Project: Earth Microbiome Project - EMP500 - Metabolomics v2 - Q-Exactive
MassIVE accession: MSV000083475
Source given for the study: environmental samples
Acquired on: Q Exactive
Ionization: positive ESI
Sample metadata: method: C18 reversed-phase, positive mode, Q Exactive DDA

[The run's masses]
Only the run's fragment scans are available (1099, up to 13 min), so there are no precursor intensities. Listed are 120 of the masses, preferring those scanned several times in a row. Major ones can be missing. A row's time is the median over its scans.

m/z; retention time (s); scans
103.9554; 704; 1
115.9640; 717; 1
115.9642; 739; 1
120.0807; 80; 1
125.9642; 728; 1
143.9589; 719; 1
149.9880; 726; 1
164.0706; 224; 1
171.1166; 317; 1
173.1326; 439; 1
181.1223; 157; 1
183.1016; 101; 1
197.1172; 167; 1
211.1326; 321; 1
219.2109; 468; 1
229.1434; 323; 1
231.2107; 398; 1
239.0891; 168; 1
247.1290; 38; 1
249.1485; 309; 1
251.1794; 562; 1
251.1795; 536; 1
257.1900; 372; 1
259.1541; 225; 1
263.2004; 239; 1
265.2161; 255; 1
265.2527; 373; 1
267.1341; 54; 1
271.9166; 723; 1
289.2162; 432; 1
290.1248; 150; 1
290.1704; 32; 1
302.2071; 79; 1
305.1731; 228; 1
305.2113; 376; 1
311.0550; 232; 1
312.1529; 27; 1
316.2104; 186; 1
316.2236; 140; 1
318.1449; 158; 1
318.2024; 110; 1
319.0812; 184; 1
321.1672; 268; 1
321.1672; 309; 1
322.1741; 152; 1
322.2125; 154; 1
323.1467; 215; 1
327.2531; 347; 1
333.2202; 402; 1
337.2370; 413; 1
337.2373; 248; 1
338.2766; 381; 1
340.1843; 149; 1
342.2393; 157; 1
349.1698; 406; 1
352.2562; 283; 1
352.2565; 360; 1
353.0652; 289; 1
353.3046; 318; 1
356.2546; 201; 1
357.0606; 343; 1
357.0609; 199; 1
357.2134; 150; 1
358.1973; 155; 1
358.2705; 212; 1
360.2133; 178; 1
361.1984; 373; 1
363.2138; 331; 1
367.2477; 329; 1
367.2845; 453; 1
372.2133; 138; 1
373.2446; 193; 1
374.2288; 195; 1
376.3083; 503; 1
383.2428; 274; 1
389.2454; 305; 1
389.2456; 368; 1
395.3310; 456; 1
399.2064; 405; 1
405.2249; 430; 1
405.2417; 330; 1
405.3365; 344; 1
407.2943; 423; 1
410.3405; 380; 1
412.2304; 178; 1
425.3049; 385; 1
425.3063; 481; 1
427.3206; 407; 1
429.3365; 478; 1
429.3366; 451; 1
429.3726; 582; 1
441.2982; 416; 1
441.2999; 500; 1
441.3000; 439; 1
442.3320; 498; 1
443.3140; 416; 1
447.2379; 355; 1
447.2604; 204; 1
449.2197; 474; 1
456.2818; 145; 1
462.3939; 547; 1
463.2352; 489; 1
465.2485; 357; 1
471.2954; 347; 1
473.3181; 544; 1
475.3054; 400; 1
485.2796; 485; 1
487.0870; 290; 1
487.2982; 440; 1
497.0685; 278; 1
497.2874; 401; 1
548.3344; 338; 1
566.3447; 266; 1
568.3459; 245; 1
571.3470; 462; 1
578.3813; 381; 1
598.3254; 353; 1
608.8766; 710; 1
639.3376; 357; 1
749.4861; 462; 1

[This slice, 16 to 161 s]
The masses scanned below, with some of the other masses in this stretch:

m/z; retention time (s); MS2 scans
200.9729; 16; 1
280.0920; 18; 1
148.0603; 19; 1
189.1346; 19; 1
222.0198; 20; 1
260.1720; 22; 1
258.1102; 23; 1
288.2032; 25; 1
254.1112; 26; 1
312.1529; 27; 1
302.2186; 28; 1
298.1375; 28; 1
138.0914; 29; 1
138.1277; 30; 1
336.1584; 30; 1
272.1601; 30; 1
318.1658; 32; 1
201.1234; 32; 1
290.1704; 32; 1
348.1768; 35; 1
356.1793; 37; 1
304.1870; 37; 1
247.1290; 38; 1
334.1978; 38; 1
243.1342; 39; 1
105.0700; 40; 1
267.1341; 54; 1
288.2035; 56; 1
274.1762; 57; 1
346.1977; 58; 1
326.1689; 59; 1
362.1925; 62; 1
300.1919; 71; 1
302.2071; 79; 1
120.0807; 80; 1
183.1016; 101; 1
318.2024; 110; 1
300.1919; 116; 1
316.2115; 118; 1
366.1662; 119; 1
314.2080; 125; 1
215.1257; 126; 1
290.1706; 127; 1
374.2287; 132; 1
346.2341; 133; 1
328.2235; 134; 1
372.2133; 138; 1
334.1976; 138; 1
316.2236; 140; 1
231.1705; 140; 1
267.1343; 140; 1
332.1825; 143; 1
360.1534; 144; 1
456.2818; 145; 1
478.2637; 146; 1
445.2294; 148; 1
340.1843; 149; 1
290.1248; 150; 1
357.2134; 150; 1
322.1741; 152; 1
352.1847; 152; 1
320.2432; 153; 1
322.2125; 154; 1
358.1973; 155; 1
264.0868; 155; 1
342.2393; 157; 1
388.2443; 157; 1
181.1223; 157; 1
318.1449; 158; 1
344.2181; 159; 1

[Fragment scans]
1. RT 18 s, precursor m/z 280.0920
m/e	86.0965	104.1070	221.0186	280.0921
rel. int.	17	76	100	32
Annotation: Best structure, with high confidence: Glycero-3-phosphocholine, C[N+](C)(C)CCOP(=O)([O-])OCC(O)CO (C8H20NO6P, [M+Na]+). Likely class: Glycerophospholipids.
Peaks:
  280.0921 = C8H20NNaO6P+ (precursor)
  221.0186 = C5H11NaO6P+ (C3H9N lost)
  104.1070 = C5H14NO+ choline
  86.0965 = C5H12N+
Candidates for C8H20NO6P [M+Na]+, with the chance of each:
  Glycero-3-phosphocholine, C[N+](C)(C)CCOP(=O)([O-])OCC(O)CO (0.98)
  other (0.02)

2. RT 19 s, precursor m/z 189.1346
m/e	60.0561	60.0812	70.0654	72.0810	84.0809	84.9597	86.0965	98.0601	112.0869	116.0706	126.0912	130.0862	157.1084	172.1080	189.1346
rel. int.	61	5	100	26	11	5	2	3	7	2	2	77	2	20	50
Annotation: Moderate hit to Arginine methyl ester, C(N)(N)=NCCCC(N)C(=O)OC; C7H16N4O2 as [M+H]+. The formula is firmer than the structure.
Peaks:
  189.1346 = C7H17N4O2+ (precursor)
  172.1080 = C7H14N3O2+ (NH3 lost)
  157.1084 = C6H13N4O+ (CH4O lost)
  130.0862 = C6H12NO2+ (CH5N3 lost)
  112.0869 = C5H10N3+ (C2H7NO2 lost)
  70.0654 = C4H8N+

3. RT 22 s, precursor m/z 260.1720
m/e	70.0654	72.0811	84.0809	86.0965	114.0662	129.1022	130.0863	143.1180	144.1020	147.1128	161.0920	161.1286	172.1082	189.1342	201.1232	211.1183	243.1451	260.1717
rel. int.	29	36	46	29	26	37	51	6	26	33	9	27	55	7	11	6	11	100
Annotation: Ion C10H22N5O3+, likely [M+H]+ of C10H21N5O3; structure open. Likely class: Carboxylic acids and derivatives.
Peaks:
  260.1717 = C10H22N5O3+ (precursor)
  243.1451 = C10H19N4O3+ (NH3 lost)
  211.1183 = C9H15N4O2+
  201.1232 = C9H17N2O3+ (CH5N3 lost)
  189.1342 = C7H17N4O2+ (C3H5NO lost)
  172.1082 = C7H14N3O2+ (C3H8N2O lost)
  161.1286 = C7H17N2O2+ (C3H5N3O lost)
  161.0920 = C6H13N2O3+ (C4H9N3 lost)
  144.1020 = C7H14NO2+
  143.1180 = C7H15N2O+
  130.0863 = C6H12NO2+
  129.1022 = C6H13N2O+
  114.0662 = C4H8N3O+
  86.0965 = C5H12N+
  84.0809 = C5H10N+
  72.0811 = C4H10N+
  70.0654 = C4H8N+

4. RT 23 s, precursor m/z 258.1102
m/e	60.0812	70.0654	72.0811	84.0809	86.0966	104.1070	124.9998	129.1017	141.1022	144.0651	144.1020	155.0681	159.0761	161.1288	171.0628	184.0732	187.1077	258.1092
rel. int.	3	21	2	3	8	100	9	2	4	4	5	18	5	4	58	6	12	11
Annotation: Appears at about the same time as scan 1, and together they fit one molecule, C8H20NO6P, as [M+Na]+ there and [M+H]+ here. That would make the ion C8H21NO6P+.
Peaks:
  258.1092 = C8H21NO6P+ (precursor)
  184.0732 = C5H15NO4P+ (C3H6O2 lost)
  144.1020 = C7H14NO2+
  144.0651 = C6H10NO3+
  124.9998 = C2H6O4P+
  104.1070 = C5H14NO+
  86.0966 = C5H12N+
  70.0654 = C4H8N+

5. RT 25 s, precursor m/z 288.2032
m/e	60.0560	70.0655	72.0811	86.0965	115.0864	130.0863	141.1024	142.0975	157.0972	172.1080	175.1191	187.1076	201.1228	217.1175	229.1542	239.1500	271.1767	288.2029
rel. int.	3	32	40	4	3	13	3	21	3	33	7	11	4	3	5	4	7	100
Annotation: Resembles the [M+H]+ spectrum of Valylarginine (CC(C)C(N)C(=O)NC(CCCN=C(N)N)C(=O)O, m/z 274.1874); the precursor differs by +CH2. (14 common, 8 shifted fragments) Likely C12H25N5O3, observed as [M+H]+. The link is tentative.
Peaks:
  288.2029 = C12H26N5O3+ (precursor)
  271.1767 = C12H23N4O3+ (NH3 lost)
  239.1500 = C11H19N4O2+
  229.1542 = C11H21N2O3+ (CH5N3 lost)
  175.1191 = C6H15N4O2+
  172.1080 = C7H14N3O2+
  142.0975 = C6H12N3O+
  141.1024 = C7H13N2O+
  130.0863 = C6H12NO2+
  115.0864 = C5H11N2O+
  86.0965 = C5H12N+
  72.0811 = C4H10N+
  70.0655 = C4H8N+

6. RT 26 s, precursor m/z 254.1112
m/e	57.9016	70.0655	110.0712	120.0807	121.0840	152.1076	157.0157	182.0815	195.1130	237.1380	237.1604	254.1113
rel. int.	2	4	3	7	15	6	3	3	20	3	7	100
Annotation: Low-mass fragments fit 110.0712 C5H8N3+, 70.0655 C4H8N+.

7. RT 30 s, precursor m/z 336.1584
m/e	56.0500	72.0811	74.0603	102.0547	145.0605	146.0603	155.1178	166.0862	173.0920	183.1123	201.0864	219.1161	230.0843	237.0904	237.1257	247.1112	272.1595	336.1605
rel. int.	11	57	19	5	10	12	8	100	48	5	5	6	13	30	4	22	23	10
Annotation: Ion C13H26N3O5S+, likely [M+H]+ of C13H25N3O5S; structure open.
Peaks:
  336.1605 = C13H26N3O5S+ (precursor)
  272.1595 = C12H22N3O4+ (CH4OS lost)
  247.1112 = C10H19N2O3S+ (C3H7NO2 lost)
  237.0904 = C8H17N2O4S+ (C5H9NO lost)
  230.0843 = C10H16NO3S+
  219.1161 = C9H19N2O2S+
  201.0864 = C8H13N2O4+
  183.1123 = C9H15N2O2+
  173.0920 = C7H13N2O3+
  166.0862 = C9H12NO2+
  155.1178 = C8H15N2O+
  146.0603 = C9H8NO+
  145.0605 = C5H9N2O3+
  102.0547 = C4H8NO2+
  74.0603 = C3H8NO+
  72.0811 = C4H10N+
  56.0500 = C3H6N+

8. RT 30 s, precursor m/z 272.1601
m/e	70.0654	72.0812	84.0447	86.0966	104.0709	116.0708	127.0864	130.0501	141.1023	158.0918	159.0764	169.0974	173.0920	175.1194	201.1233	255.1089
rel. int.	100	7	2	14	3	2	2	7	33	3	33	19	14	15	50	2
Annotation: Ion C12H22N3O4+, likely [M+H]+ of C12H21N3O4; structure open.
Peaks:
  201.1233 = C9H17N2O3+ (C3H5NO lost)
  173.0920 = C7H13N2O3+ (C5H9NO lost)
  169.0974 = C8H13N2O2+
  159.0764 = C6H11N2O3+
  141.1023 = C7H13N2O+
  130.0501 = C5H8NO3+
  86.0966 = C5H12N+
  72.0812 = C4H10N+
  70.0654 = C4H8N+

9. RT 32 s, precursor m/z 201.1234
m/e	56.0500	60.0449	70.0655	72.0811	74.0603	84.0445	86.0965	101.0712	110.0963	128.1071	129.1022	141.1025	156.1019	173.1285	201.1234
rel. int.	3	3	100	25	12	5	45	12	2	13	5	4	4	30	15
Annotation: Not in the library, but it fragments like Pro-ile (CCC(C)C(NC(=O)C1CCCN1)C(=O)O) offset by -28.0313 = -C2H4. (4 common, 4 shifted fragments) Formula C9H16N2O3, [M+H]+. The scaffold is a hypothesis.
Peaks:
  201.1234 = C9H17N2O3+ (precursor)
  129.1022 = C6H13N2O+ (C3H4O2 lost)
  101.0712 = C4H9N2O+
  86.0965 = C5H12N+
  84.0445 = C4H6NO+
  72.0811 = C4H10N+
  70.0655 = C4H8N+
  56.0500 = C3H6N+

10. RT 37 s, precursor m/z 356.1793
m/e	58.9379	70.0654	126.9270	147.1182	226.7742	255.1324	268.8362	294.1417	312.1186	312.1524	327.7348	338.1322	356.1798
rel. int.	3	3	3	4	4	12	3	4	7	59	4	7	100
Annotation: Ion C14H27N3NaO6+, likely [M+Na]+ of C14H27N3O6; structure open. Another ion of the same compound would help confirm this.
Peaks:
  356.1798 = C14H27N3NaO6+ (precursor)
  312.1524 = C12H23N3NaO5+ (C2H4O lost)
  294.1417 = C12H21N3NaO4+ (C2H6O2 lost)
  255.1324 = C10H20N2NaO4+
  70.0654 = C4H8N+

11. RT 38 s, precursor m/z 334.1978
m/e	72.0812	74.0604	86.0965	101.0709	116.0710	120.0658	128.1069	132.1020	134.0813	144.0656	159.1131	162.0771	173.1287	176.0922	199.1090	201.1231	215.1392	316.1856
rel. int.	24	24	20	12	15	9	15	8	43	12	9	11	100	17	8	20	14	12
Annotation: Comes out with scan 10, and the two masses fit one molecule, C14H27N3O6, as [M+Na]+ there and [M+H]+ here. So this ion is probably C14H28N3O6+.
Peaks:
  215.1392 = C10H19N2O3+
  201.1231 = C9H17N2O3+
  176.0922 = C7H14NO4+
  173.1287 = C8H17N2O2+
  159.1131 = C7H15N2O2+
  144.0656 = C6H10NO3+
  134.0813 = C5H12NO3+
  132.1020 = C6H14NO2+
  128.1069 = C7H14NO+
  120.0658 = C4H10NO3+
  116.0710 = C5H10NO2+
  101.0709 = C4H9N2O+
  86.0965 = C5H12N+
  74.0604 = C3H8NO+
  72.0812 = C4H10N+

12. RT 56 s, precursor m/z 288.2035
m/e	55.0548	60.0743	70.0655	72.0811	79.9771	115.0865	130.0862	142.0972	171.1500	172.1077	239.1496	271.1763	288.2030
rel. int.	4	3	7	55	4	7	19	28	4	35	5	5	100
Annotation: Ion C12H26N5O3+, likely [M+H]+ of C12H25N5O3; structure open. Likely class: Carboxylic acids and derivatives.
Peaks:
  288.2030 = C12H26N5O3+ (precursor)
  271.1763 = C12H23N4O3+ (NH3 lost)
  239.1496 = C11H19N4O2+
  172.1077 = C7H14N3O2+
  171.1500 = C9H19N2O+
  142.0972 = C6H12N3O+
  130.0862 = C6H12NO2+
  115.0865 = C5H11N2O+
  72.0811 = C4H10N+
  70.0655 = C4H8N+
  55.0548 = C4H7+

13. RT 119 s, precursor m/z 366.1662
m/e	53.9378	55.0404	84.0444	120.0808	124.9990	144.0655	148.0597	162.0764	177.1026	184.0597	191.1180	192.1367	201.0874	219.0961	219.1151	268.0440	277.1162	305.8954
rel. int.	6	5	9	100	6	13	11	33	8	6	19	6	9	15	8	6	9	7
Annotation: Ion C17H24N3O6+, likely [M+H]+ of C17H23N3O6; structure open.
Peaks:
  201.0874 = C8H13N2O4+
  191.1180 = C11H15N2O+
  184.0597 = C8H10NO4+
  177.1026 = C10H13N2O+
  162.0764 = C6H12NO4+
  148.0597 = C5H10NO4+
  144.0655 = C6H10NO3+
  124.9990 = C4HN2O3+
  120.0808 = C8H10N+
  84.0444 = C4H6NO+

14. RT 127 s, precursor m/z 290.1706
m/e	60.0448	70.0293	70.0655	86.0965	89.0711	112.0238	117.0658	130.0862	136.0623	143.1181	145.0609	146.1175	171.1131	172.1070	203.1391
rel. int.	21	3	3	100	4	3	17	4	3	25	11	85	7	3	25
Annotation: Ion C12H24N3O5+, likely [M+H]+ of C12H23N3O5; structure open. Likely class: Carboxylic acids and derivatives.
Peaks:
  203.1391 = C9H19N2O3+ (C3H5NO2 lost)
  171.1131 = C8H15N2O2+
  146.1175 = C7H16NO2+
  145.0609 = C5H9N2O3+
  143.1181 = C7H15N2O+
  130.0862 = C6H12NO2+
  117.0658 = C4H9N2O2+
  89.0711 = C3H9N2O+
  86.0965 = C5H12N+
  60.0448 = C2H6NO+
Candidates for C12H23N3O5 [M+H]+, with the chance of each:
  COC(=O)C(CC(C)C)NC(=O)CNC(=O)C(N)CO (in silico) (0.12)
  other (0.88)

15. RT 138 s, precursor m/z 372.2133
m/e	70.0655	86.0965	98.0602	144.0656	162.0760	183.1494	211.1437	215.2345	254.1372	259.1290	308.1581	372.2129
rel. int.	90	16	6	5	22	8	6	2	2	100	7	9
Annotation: Ion C17H30N3O6+, likely [M+H]+ of C17H29N3O6; structure open.
Peaks:
  372.2129 = C17H30N3O6+ (precursor)
  259.1290 = C11H19N2O5+
  211.1437 = C11H19N2O2+
  183.1494 = C10H19N2O+
  162.0760 = C6H12NO4+
  144.0656 = C6H10NO3+
  98.0602 = C5H8NO+
  86.0965 = C5H12N+
  70.0655 = C4H8N+

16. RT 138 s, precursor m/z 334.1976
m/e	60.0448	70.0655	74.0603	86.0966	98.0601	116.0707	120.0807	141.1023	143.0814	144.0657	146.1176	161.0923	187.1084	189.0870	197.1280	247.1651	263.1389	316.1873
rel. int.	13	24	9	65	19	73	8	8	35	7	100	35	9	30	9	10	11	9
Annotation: Ion C14H28N3O6+, likely [M+H]+ of C14H27N3O6; structure open.
Peaks:
  316.1873 = C14H26N3O5+ (H2O lost)
  263.1389 = C14H19N2O3+
  247.1651 = C11H23N2O4+ (C3H5NO2 lost)
  197.1280 = C10H17N2O2+
  189.0870 = C7H13N2O4+
  187.1084 = C8H15N2O3+
  161.0923 = C6H13N2O3+
  146.1176 = C7H16NO2+
  144.0657 = C6H10NO3+
  143.0814 = C6H11N2O2+
  141.1023 = C7H13N2O+
  120.0807 = C8H10N+
  116.0707 = C5H10NO2+
  98.0601 = C5H8NO+
  86.0966 = C5H12N+
  74.0603 = C3H8NO+
  70.0655 = C4H8N+
  60.0448 = C2H6NO+

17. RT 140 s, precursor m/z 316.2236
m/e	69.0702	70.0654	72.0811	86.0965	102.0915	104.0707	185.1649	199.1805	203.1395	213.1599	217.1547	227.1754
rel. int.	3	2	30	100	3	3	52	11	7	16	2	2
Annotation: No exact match. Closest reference: H-Leu-Ile-OH, CCC(C)C(NC(=O)C(N)CC(C)C)C(=O)O ([M+H]+ 245.1860), shifted by +71.0371 (+C3H5NO). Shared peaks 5, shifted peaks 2. Ion C15H30N3O4+, neutral C15H29N3O4. Treat the relationship as a lead only.
Peaks:
  217.1547 = C10H21N2O3+ (C5H9NO lost)
  203.1395 = C9H19N2O3+
  199.1805 = C11H23N2O+
  185.1649 = C10H21N2O+
  86.0965 = C5H12N+
  72.0811 = C4H10N+
  70.0654 = C4H8N+
  69.0702 = C5H9+

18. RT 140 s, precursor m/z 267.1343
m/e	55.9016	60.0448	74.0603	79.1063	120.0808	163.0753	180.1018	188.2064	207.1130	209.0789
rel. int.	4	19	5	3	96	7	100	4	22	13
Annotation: Ion C13H19N2O4+, likely [M+H]+ of C13H18N2O4; structure open. Likely class: Carboxylic acids and derivatives.
Peaks:
  207.1130 = C11H15N2O2+ (C2H4O2 lost)
  180.1018 = C10H14NO2+ (C3H5NO2 lost)
  163.0753 = C10H11O2+
  120.0808 = C8H10N+
  74.0603 = C3H8NO+
  60.0448 = C2H6NO+
Candidates for C13H18N2O4 [M+H]+, with the chance of each:
  COC(=O)C(Cc1ccccc1)NC(=O)C(N)CO (in silico) (0.19)
  COC(=O)C(Cc1ccccc1)NC(=O)C(O)CN (0.04)
  other (0.77)

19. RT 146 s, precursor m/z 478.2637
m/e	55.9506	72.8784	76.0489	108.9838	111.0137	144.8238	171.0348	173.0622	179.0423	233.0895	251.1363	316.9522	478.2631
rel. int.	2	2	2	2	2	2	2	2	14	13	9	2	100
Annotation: Ion C21H37N5NaO6+, likely [M+Na]+ of C21H37N5O6; structure open. Another ion of the same compound would help confirm this.
Peaks:
  478.2631 = C21H37N5NaO6+ (precursor)
  251.1363 = C11H20N2NaO3+
  233.0895 = C10H14N2NaO3+
  179.0423 = C6H8N2NaO3+

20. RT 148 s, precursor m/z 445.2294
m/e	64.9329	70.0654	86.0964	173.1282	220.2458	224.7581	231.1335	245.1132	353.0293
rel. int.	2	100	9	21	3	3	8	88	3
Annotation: Ion C19H33N4O8+, likely [M+H]+ of C19H32N4O8; structure open. Likely class: Polypeptides.
Peaks:
  245.1132 = C10H17N2O5+
  231.1335 = C10H19N2O4+
  173.1282 = C8H17N2O2+
  86.0964 = C5H12N+
  70.0654 = C4H8N+

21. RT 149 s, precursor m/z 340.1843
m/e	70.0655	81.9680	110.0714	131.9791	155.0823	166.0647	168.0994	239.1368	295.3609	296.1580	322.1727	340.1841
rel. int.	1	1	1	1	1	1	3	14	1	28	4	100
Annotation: Ion C14H27N3NaO5+, likely [M+Na]+ of C14H27N3O5; structure open. Likely class: Polypeptides.
Peaks:
  340.1841 = C14H27N3NaO5+ (precursor)
  322.1727 = C14H25N3NaO4+ (H2O lost)
  296.1580 = C12H23N3NaO4+ (C2H4O lost)
  239.1368 = C10H20N2NaO3+
  168.0994 = C7H15NNaO2+
  110.0714 = C5H8N3+
Candidates for C14H27N3O5 [M+Na]+, with the chance of each:
  COC(=O)C(CC(C)C)NC(=O)C(C)NC(=O)C(N)C(C)O (in silico) (0.12)
  CCC(C)C(NC(=O)C(C)NC(=O)C(N)C(C)O)C(=O)OC (in silico) (0.04)
  other (0.84)

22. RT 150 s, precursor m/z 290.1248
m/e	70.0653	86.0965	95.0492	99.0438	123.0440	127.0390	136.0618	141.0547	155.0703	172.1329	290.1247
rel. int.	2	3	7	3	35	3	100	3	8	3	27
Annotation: Ion formula probably C13H16N5O3+.
Peaks:
  290.1247 = C13H16N5O3+ (precursor)
  155.0703 = C8H11O3+
  136.0618 = C5H6N5+
  123.0440 = C7H7O2+
  95.0492 = C6H7O+

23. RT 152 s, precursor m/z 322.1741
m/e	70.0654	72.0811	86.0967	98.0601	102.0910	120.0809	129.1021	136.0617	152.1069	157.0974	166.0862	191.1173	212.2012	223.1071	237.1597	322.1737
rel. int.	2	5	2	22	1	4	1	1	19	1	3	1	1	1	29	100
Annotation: Ion C14H25N3NaO4+, likely [M+Na]+ of C14H25N3O4; structure open. Another ion of the same compound would help confirm this.
Peaks:
  322.1737 = C14H25N3NaO4+ (precursor)
  237.1597 = C13H21N2O2+ (CH4NNaO2 lost)
  166.0862 = C9H12NO2+
  152.1069 = C9H14NO+
  120.0809 = C8H10N+
  98.0601 = C5H8NO+
  86.0967 = C5H12N+
  72.0811 = C4H10N+
  70.0654 = C4H8N+

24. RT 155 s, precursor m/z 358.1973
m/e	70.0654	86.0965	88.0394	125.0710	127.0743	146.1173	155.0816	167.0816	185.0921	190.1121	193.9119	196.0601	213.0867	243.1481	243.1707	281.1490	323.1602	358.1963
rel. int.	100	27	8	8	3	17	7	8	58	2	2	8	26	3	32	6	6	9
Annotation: Ion C16H28N3O6+, likely [M+H]+ of C16H27N3O6; structure open. Likely class: Polypeptides.
Peaks:
  358.1963 = C16H28N3O6+ (precursor)
  323.1602 = C16H23N2O5+ (H2O + NH3 lost)
  281.1490 = C14H21N2O4+ (C2H7NO2 lost)
  243.1707 = C12H23N2O3+
  213.0867 = C9H13N2O4+
  196.0601 = C9H10NO4+
  185.0921 = C8H13N2O3+
  167.0816 = C8H11N2O2+
  155.0816 = C7H11N2O2+
  146.1173 = C7H16NO2+
  125.0710 = C6H9N2O+
  88.0394 = C3H6NO2+
  86.0965 = C5H12N+
  70.0654 = C4H8N+
Candidates for C16H27N3O6 [M+H]+, with the chance of each:
  COC(=O)C(CC(C)C)NC(=O)C1CCCN1C(=O)C(N)CC(=O)O (in silico) (0.11)
  CCC(C)C(NC(=O)C1CCCN1C(=O)C(N)CC(=O)O)C(=O)OC (in silico) (0.08)
  other (0.81)

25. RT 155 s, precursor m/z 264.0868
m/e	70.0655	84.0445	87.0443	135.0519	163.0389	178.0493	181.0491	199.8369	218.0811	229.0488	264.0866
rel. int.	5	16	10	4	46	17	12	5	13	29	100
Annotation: Ion formula C13H14NO5+; adduct and structure open.
Peaks:
  264.0866 = C13H14NO5+ (precursor)
  229.0488 = C13H9O4+ (H2O + NH3 lost)
  218.0811 = C12H12NO3+ (CH2O2 lost)
  181.0491 = C9H9O4+ (C4H5NO lost)
  178.0493 = C9H8NO3+ (C4H6O2 lost)
  163.0389 = C9H7O3+
  87.0443 = C4H7O2+
  84.0445 = C4H6NO+
  70.0655 = C4H8N+

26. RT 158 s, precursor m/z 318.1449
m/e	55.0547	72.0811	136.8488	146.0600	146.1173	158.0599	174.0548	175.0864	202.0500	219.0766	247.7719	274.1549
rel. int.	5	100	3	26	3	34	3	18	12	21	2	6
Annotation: Ion formula C16H20N3O4+; adduct and structure open. Likely class: Carboxylic acids and derivatives.
Peaks:
  274.1549 = C15H20N3O2+ (CO2 lost)
  219.0766 = C11H11N2O3+ (C5H9NO lost)
  202.0500 = C11H8NO3+
  175.0864 = C10H11N2O+
  158.0599 = C10H8NO+
  146.0600 = C9H8NO+
  72.0811 = C4H10N+
  55.0547 = C4H7+

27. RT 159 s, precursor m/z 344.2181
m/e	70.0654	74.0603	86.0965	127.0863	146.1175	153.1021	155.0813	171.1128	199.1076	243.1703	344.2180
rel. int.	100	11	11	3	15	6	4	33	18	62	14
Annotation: Ion C16H30N3O5+, likely [M+H]+ of C16H29N3O5; structure open.
Peaks:
  344.2180 = C16H30N3O5+ (precursor)
  243.1703 = C12H23N2O3+
  199.1076 = C9H15N2O3+
  171.1128 = C8H15N2O2+
  155.0813 = C7H11N2O2+
  153.1021 = C8H13N2O+
  146.1175 = C7H16NO2+
  86.0965 = C5H12N+
  74.0603 = C3H8NO+
  70.0654 = C4H8N+
Candidates for C16H29N3O5 [M+H]+, with the chance of each:
  CCC(C)C(NC(=O)C1CCCN1C(=O)C(N)C(C)O)C(=O)OC (in silico) (0.12)
  other (0.88)

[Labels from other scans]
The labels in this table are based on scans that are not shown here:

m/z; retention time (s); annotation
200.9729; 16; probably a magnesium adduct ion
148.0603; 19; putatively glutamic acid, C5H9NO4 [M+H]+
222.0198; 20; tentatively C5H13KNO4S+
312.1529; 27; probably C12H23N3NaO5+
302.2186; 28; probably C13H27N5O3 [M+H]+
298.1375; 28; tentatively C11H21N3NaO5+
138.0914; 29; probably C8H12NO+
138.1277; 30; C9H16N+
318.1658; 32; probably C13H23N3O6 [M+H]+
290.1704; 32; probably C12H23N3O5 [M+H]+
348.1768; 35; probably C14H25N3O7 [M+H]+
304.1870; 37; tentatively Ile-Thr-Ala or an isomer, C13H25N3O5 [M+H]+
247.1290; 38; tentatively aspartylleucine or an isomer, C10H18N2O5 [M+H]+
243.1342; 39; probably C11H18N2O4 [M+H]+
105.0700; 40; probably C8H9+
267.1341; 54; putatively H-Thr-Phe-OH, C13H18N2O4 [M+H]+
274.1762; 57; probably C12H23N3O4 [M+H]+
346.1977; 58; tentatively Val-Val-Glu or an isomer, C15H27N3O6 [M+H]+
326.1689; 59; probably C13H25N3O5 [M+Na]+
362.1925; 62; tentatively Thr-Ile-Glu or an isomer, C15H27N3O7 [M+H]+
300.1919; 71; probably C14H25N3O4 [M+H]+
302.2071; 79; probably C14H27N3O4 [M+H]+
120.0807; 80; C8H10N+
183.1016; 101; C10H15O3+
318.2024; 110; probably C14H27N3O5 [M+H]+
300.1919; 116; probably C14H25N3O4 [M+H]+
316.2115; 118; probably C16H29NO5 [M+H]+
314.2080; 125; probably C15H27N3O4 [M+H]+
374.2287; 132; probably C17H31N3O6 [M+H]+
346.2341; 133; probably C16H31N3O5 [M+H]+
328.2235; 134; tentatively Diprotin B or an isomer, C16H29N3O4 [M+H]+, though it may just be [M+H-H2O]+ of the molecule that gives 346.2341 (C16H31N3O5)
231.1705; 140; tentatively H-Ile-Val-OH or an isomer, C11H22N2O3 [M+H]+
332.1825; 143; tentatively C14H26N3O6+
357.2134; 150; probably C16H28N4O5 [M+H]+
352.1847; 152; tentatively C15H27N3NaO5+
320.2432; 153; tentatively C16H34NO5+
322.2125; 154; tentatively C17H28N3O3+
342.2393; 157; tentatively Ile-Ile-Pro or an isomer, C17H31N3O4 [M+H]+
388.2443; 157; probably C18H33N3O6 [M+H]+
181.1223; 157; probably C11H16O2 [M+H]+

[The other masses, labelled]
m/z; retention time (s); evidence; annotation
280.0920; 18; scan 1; Glycero-3-phosphocholine, C8H20NO6P [M+Na]+
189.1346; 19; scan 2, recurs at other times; tentatively Arginine methyl ester or an isomer, C7H16N4O2 [M+H]+ (perhaps background, or a peak's tail)
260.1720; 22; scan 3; probably C10H21N5O3 [M+H]+
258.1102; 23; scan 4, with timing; probably [M+H]+ of the molecule that gives 280.0920 (Glycero-3-phosphocholine)
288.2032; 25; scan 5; probably C12H25N5O3 [M+H]+
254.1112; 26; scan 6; unlabelled
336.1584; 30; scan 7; probably C13H25N3O5S [M+H]+
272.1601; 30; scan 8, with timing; probably [M+H-H2O]+ of the molecule that gives 290.1704 (C12H23N3O5)
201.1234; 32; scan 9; probably C9H16N2O3 [M+H]+
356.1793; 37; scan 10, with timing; probably [M+Na]+ of the molecule that gives 334.1978 (C14H27N3O6)
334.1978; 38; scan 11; probably C14H27N3O6 [M+H]+
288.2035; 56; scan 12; probably C12H25N5O3 [M+H]+
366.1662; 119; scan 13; probably C17H23N3O6 [M+H]+
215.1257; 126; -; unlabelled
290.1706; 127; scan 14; probably C12H23N3O5 [M+H]+
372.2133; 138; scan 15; probably C17H29N3O6 [M+H]+
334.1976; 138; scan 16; probably C14H27N3O6 [M+H]+
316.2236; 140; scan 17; probably C15H29N3O4 [M+H]+
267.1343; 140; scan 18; probably C13H18N2O4 [M+H]+
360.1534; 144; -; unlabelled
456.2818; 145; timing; probably [M+H]+ of the molecule that gives 478.2637 (C21H37N5O6)
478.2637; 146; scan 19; probably C21H37N5O6 [M+Na]+
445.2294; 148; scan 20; probably C19H32N4O8 [M+H]+
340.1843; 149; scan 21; probably C14H27N3O5 [M+Na]+
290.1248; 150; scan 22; tentatively C13H16N5O3+
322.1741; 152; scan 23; probably C14H25N3O4 [M+Na]+
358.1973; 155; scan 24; probably C16H27N3O6 [M+H]+
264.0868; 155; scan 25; C13H14NO5+
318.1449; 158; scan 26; C16H20N3O4+
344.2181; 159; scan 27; probably C16H29N3O5 [M+H]+

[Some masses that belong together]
- At 18 s, 2 masses probably come from one molecule, Glycero-3-phosphocholine (C8H20NO6P): 280.0920 [M+Na]+ and 258.1102 [M+H]+.
- At 32 s, 2 masses probably come from one molecule, C12H23N3O5: 290.1704 [M+H]+ and 272.1601 [M+H-H2O]+.
- At 38 s, 2 masses probably come from one molecule, C14H27N3O6: 334.1978 [M+H]+ and 356.1793 [M+Na]+.
- At 146 s, 2 masses probably come from one molecule, C21H37N5O6: 478.2637 [M+Na]+ and 456.2818 [M+H]+.